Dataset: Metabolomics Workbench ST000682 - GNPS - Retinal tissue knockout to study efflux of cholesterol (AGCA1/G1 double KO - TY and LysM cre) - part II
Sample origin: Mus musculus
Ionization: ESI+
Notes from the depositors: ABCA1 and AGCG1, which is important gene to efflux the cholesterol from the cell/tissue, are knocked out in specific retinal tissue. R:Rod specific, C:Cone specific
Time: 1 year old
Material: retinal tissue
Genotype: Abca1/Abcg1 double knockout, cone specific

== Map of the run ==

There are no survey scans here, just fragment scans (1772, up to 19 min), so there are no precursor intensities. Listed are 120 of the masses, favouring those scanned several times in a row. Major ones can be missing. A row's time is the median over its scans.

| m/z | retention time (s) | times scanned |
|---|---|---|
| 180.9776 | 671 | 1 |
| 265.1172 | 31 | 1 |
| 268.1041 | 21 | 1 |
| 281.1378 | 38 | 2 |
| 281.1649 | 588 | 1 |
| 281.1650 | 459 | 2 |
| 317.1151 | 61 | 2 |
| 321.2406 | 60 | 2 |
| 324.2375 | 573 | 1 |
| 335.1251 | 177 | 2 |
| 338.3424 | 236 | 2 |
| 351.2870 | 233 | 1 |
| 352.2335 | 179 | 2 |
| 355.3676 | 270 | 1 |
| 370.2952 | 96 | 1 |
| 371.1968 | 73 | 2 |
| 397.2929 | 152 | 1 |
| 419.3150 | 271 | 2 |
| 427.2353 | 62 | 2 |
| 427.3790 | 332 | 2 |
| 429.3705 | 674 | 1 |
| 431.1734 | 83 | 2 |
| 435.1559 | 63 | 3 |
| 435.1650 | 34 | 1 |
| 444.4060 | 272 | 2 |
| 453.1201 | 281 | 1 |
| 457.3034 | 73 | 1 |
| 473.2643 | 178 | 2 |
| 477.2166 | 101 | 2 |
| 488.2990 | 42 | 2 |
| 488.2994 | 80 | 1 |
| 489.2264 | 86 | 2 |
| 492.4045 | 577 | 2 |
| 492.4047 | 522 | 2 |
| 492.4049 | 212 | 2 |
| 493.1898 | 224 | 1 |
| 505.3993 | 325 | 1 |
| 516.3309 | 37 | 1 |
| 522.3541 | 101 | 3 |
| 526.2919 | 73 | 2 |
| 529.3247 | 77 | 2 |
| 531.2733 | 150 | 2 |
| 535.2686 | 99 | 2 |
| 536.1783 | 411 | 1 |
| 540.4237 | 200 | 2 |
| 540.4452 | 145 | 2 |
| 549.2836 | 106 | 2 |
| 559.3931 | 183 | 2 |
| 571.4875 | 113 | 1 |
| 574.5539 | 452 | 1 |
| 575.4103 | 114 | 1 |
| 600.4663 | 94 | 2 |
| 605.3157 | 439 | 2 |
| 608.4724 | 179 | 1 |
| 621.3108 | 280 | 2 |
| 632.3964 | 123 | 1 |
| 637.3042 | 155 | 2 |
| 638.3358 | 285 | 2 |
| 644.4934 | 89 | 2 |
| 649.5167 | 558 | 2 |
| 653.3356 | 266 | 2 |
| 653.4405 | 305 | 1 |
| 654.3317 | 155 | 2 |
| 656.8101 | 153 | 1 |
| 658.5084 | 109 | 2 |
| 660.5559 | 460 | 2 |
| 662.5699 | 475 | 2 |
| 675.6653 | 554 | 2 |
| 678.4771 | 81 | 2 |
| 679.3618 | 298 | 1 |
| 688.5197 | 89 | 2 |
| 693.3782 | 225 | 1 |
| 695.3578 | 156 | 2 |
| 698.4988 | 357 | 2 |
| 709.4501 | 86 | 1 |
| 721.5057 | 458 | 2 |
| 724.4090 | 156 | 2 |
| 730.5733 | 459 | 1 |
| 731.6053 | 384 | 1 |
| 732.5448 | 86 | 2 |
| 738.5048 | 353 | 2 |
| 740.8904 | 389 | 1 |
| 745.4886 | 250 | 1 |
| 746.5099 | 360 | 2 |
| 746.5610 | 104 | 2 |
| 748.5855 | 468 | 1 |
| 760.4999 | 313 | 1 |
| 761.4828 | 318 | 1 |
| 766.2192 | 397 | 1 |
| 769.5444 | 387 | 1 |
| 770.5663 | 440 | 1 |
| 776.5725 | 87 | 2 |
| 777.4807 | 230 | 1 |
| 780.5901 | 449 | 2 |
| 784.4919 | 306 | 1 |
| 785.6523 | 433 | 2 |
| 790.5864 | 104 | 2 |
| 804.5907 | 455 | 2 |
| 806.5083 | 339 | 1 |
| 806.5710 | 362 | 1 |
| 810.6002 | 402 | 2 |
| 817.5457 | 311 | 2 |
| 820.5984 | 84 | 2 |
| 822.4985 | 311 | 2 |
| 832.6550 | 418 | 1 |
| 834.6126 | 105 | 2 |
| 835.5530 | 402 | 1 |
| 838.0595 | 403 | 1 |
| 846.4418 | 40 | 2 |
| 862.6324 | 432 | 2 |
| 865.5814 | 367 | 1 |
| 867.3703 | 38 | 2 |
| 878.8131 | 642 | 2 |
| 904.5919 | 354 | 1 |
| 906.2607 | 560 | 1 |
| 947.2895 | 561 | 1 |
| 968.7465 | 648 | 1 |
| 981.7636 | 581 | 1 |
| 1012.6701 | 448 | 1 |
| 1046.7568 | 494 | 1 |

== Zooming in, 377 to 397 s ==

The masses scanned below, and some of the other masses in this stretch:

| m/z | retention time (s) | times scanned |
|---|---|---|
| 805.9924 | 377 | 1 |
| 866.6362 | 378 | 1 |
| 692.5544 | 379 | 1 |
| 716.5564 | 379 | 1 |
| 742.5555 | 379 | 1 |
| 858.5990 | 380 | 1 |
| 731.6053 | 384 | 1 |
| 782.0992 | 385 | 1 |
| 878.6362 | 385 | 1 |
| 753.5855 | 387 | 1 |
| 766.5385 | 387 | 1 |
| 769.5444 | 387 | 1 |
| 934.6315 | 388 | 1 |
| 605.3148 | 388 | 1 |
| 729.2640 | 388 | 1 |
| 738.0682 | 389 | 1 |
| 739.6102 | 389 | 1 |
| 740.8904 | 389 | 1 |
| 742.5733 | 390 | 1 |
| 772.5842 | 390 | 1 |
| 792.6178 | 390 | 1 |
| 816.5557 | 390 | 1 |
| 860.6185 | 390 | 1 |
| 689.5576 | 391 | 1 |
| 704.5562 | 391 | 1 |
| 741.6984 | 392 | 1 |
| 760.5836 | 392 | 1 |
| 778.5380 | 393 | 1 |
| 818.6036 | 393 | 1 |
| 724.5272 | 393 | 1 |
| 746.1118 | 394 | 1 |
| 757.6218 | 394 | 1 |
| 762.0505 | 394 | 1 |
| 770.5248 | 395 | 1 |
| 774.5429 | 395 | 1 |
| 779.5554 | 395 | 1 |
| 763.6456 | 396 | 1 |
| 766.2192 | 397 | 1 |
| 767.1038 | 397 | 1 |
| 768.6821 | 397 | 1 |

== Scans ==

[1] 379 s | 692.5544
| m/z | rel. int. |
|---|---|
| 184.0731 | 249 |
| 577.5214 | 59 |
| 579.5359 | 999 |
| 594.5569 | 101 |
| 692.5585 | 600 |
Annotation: Likely inorganic or metal-containing ion.

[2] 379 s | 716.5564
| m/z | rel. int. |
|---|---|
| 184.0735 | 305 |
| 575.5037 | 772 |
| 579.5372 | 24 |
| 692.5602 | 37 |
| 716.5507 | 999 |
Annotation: Formula candidates: C40H79NO7P+, score 0.65. The first would be C40H78NO7P as [M+H]+. Under C40H79NO7P+: peaks explained: 575.5037 C37H67O4+, 184.0735 C5H15NO4P+. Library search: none.

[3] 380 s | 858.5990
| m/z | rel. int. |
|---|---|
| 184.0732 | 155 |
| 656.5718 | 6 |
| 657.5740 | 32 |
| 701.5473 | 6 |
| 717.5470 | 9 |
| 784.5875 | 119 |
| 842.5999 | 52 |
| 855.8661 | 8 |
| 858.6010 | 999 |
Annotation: phosphatidylcholine; PC 42:8; C50H84NO8P; [M+H]+.
Fragment ions:
- m/z 184.0732 C5H15NO4P+
- m/z 858.6010 C50H85NO8P+ (precursor)

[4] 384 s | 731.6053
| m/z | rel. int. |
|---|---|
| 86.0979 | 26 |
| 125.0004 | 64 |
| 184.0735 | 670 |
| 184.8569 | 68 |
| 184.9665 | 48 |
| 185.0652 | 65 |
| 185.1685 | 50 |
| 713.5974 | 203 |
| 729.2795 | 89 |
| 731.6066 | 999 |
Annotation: Fragments are those of a sphingomyelin. Mass fits SM 36:1;O2, C41H83N2O6P, as [M+H]+.
Fragment ions:
- m/z 125.0004 C2H6O4P+
- m/z 184.0735 C5H15NO4P+
- m/z 713.5974 C41H82N2O5P+ loss of H2O
- m/z 731.6066 C41H84N2O6P+ (precursor)

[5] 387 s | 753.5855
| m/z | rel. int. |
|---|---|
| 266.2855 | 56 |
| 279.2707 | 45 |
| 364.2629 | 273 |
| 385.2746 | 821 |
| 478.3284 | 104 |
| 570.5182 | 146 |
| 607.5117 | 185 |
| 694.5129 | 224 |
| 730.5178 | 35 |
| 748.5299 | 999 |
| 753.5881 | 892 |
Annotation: Appears at about the same time as scan 4, and together they fit one molecule, C41H83N2O6P, as [M+H]+ there and [M+Na]+ here. So this ion is probably C41H83N2NaO6P+.
Fragment ions:
- m/z 266.2855 C18H36N+
- m/z 694.5129 C38H74NNaO6P+ loss of C3H9N
- m/z 753.5881 C41H83N2NaO6P+ (precursor)

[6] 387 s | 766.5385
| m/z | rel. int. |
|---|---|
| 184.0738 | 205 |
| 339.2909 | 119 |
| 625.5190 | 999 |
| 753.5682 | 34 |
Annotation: The ion is C43H77NO8P+. Class: Glycerophospholipids.
Fragment ions:
- m/z 184.0738 C5H15NO4P+
- m/z 339.2909 C21H39O3+
- m/z 625.5190 C41H69O4+

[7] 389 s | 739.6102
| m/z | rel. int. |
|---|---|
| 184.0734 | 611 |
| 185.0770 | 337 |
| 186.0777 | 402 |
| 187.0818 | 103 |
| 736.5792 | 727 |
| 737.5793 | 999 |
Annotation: Ion formula probably C43H84N2O5P+.

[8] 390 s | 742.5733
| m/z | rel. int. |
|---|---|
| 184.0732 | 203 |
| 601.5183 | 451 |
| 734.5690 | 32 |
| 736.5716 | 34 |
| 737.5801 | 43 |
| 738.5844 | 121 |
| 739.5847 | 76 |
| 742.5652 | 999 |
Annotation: Formula candidates: C42H81NO7P+, score 0.50. The first would be C42H80NO7P as [M+H]+. Under C42H81NO7P+: assigned ions: 601.5183 C39H69O4+, 184.0732 C5H15NO4P+. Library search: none.

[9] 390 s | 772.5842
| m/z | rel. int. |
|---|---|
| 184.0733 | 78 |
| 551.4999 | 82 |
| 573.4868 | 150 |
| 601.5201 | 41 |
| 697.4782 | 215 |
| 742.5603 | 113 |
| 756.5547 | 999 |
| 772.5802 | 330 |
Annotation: Ion formula probably C43H83NO8P+.
Fragment ions:
- m/z 184.0733 C5H15NO4P+
- m/z 573.4868 C37H65O4+
- m/z 601.5201 C39H69O4+
- m/z 756.5547 C42H79NO8P+ loss of CH4
- m/z 772.5802 C43H83NO8P+ (precursor)

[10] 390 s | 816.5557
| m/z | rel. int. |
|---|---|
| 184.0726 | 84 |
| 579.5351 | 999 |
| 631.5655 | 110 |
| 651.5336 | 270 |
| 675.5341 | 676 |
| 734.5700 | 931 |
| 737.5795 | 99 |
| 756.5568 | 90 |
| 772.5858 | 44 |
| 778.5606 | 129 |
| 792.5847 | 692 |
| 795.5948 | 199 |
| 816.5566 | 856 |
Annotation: The ion is C47H79NO8P+.

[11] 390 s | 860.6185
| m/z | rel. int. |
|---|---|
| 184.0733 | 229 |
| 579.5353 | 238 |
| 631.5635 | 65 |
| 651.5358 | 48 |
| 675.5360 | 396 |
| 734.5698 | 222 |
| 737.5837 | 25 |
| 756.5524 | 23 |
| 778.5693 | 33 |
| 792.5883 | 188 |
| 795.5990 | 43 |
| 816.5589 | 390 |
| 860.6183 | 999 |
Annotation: [M+H]+ of PC 42:7, C50H86NO8P (rule-based lipid annotation).
Fragment ions:
- m/z 184.0733 C5H15NO4P+
- m/z 579.5353 C37H71O4+
- m/z 631.5635 C41H75O4+
- m/z 737.5837 C44H82O6P+
- m/z 792.5883 C46H83NO7P+ loss of C4H4O
- m/z 816.5589 C47H79NO8P+ loss of C3H8
- m/z 860.6183 C50H87NO8P+ (precursor)

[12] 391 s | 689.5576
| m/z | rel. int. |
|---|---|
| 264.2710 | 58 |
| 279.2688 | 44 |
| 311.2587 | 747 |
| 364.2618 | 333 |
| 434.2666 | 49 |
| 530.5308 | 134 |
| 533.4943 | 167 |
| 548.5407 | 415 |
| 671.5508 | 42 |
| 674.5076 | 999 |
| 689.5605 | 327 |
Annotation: Ion formula probably C38H78N2O6P+.
Fragment ions:
- m/z 279.2688 C19H35O+
- m/z 311.2587 C19H35O3+
- m/z 434.2666 C21H41NO6P+
- m/z 530.5308 C36H68NO+
- m/z 533.4943 C35H65O3+
- m/z 548.5407 C36H70NO2+
- m/z 671.5508 C38H76N2O5P+ loss of H2O
- m/z 689.5605 C38H78N2O6P+ (precursor)

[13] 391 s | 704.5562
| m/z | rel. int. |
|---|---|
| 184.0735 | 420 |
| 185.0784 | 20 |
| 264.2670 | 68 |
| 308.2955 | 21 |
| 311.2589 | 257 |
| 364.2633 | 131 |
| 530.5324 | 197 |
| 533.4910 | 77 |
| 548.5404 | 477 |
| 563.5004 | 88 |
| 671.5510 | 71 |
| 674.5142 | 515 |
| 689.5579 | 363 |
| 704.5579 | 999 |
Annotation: Level 3: PC O-31:1 | C39H78NO7P | [M+H]+.
Fragment ions:
- m/z 184.0735 C5H15NO4P+
- m/z 308.2955 C20H38NO+
- m/z 311.2589 C19H35O3+
- m/z 530.5324 C36H68NO+
- m/z 533.4910 C35H65O3+
- m/z 548.5404 C36H70NO2+
- m/z 674.5142 C37H73NO7P+ loss of C2H6
- m/z 704.5579 C39H79NO7P+ (precursor)

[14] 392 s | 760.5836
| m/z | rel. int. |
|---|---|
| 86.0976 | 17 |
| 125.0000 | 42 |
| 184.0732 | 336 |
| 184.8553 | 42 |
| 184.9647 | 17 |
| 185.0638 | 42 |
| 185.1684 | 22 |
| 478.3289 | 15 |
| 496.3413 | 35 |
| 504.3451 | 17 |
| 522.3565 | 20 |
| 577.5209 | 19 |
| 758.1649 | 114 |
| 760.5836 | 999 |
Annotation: [M+H]+ of PC 34:1, C42H82NO8P (rule-based lipid annotation).
Fragment ions:
- m/z 125.0000 C2H6O4P+
- m/z 184.0732 C5H15NO4P+
- m/z 478.3289 C24H49NO6P+
- m/z 496.3413 C24H51NO7P+
- m/z 504.3451 C26H51NO6P+
- m/z 522.3565 C26H53NO7P+
- m/z 577.5209 C37H69O4+
- m/z 760.5836 C42H83NO8P+ (precursor)

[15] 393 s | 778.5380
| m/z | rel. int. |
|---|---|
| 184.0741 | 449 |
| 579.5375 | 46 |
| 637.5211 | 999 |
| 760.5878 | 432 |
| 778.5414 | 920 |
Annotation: The ion is C44H77NO8P+. Class: Glycerophospholipids.
Fragment ions:
- m/z 184.0741 C5H15NO4P+
- m/z 637.5211 C42H69O4+
- m/z 778.5414 C44H77NO8P+ (precursor)

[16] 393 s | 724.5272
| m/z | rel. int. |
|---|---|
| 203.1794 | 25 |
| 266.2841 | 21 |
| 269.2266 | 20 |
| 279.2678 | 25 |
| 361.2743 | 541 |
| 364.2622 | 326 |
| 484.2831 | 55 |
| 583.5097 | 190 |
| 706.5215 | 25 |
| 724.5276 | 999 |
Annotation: The ion is C41H75NO7P+. Class: Glycerophospholipids.
Fragment ions:
- m/z 203.1794 C15H23+
- m/z 279.2678 C19H35O+
- m/z 361.2743 C23H37O3+
- m/z 484.2831 C25H43NO6P+
- m/z 583.5097 C39H67O3+
- m/z 706.5215 C41H73NO6P+ loss of H2O
- m/z 724.5276 C41H75NO7P+ (precursor)

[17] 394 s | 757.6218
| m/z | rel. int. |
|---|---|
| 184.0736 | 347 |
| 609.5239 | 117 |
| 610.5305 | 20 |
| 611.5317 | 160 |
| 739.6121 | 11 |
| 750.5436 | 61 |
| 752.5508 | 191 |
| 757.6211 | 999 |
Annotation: Lipid: SM 38:2;O2 (C43H85N2O6P, [M+H]+).
Fragment ions:
- m/z 184.0736 C5H15NO4P+
- m/z 610.5305 C37H73NO3P+
- m/z 757.6211 C43H86N2O6P+ (precursor)

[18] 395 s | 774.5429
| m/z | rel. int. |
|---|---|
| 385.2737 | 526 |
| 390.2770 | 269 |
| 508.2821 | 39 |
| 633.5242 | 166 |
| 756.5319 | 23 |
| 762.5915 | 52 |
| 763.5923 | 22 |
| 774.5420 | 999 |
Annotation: Ion C45H77NO7P+, likely [M+H]+ of C45H76NO7P; structure open. Class: Glycerophospholipids.
Fragment ions:
- m/z 390.2770 C20H41NO4P+
- m/z 508.2821 C27H43NO6P+
- m/z 633.5242 C43H69O3+
- m/z 756.5319 C45H75NO6P+ loss of H2O
- m/z 774.5420 C45H77NO7P+ (precursor)

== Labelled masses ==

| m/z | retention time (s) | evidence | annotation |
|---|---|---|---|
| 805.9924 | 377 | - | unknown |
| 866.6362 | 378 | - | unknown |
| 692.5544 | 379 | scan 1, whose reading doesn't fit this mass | unknown |
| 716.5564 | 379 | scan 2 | unknown |
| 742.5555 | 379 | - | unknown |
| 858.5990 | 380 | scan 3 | PC 42:8, C50H84NO8P [M+H]+ |
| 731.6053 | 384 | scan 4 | SM 36:1;O2, C41H83N2O6P [M+H]+ |
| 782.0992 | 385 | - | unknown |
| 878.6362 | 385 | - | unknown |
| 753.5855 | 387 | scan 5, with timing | probably [M+Na]+ of the molecule that gives 731.6053 (SM 36:1;O2) |
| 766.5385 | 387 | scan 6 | C43H77NO8P+ |
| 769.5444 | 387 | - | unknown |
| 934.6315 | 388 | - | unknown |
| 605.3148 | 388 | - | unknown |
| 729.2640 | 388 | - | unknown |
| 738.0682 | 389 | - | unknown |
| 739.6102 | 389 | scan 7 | tentatively C43H84N2O5P+ |
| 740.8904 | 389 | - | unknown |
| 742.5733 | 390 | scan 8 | unknown |
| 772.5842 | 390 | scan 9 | tentatively C43H83NO8P+ |
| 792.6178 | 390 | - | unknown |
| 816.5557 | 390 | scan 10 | probably C47H79NO8P+ |
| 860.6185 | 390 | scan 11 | PC 42:7, C50H86NO8P [M+H]+ |
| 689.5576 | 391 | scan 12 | tentatively C38H78N2O6P+ |
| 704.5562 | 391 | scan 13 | PC O-31:1, C39H78NO7P [M+H]+ |
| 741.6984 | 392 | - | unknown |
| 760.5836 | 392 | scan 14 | PC 34:1, C42H82NO8P [M+H]+ |
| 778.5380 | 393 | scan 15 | C44H77NO8P+ |
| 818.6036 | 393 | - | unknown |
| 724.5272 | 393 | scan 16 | C41H75NO7P+ |
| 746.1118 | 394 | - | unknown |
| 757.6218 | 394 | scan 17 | SM 38:2;O2, C43H85N2O6P [M+H]+ |
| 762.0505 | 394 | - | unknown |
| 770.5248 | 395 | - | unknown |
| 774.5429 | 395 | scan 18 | probably C45H76NO7P [M+H]+ |
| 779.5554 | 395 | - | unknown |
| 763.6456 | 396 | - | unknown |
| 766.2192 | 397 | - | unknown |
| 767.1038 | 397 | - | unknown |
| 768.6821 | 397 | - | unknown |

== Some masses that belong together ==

- At 384 s, 2 masses probably come from one molecule, SM 36:1;O2 (C41H83N2O6P): 731.6053 [M+H]+ and 753.5855 [M+Na]+.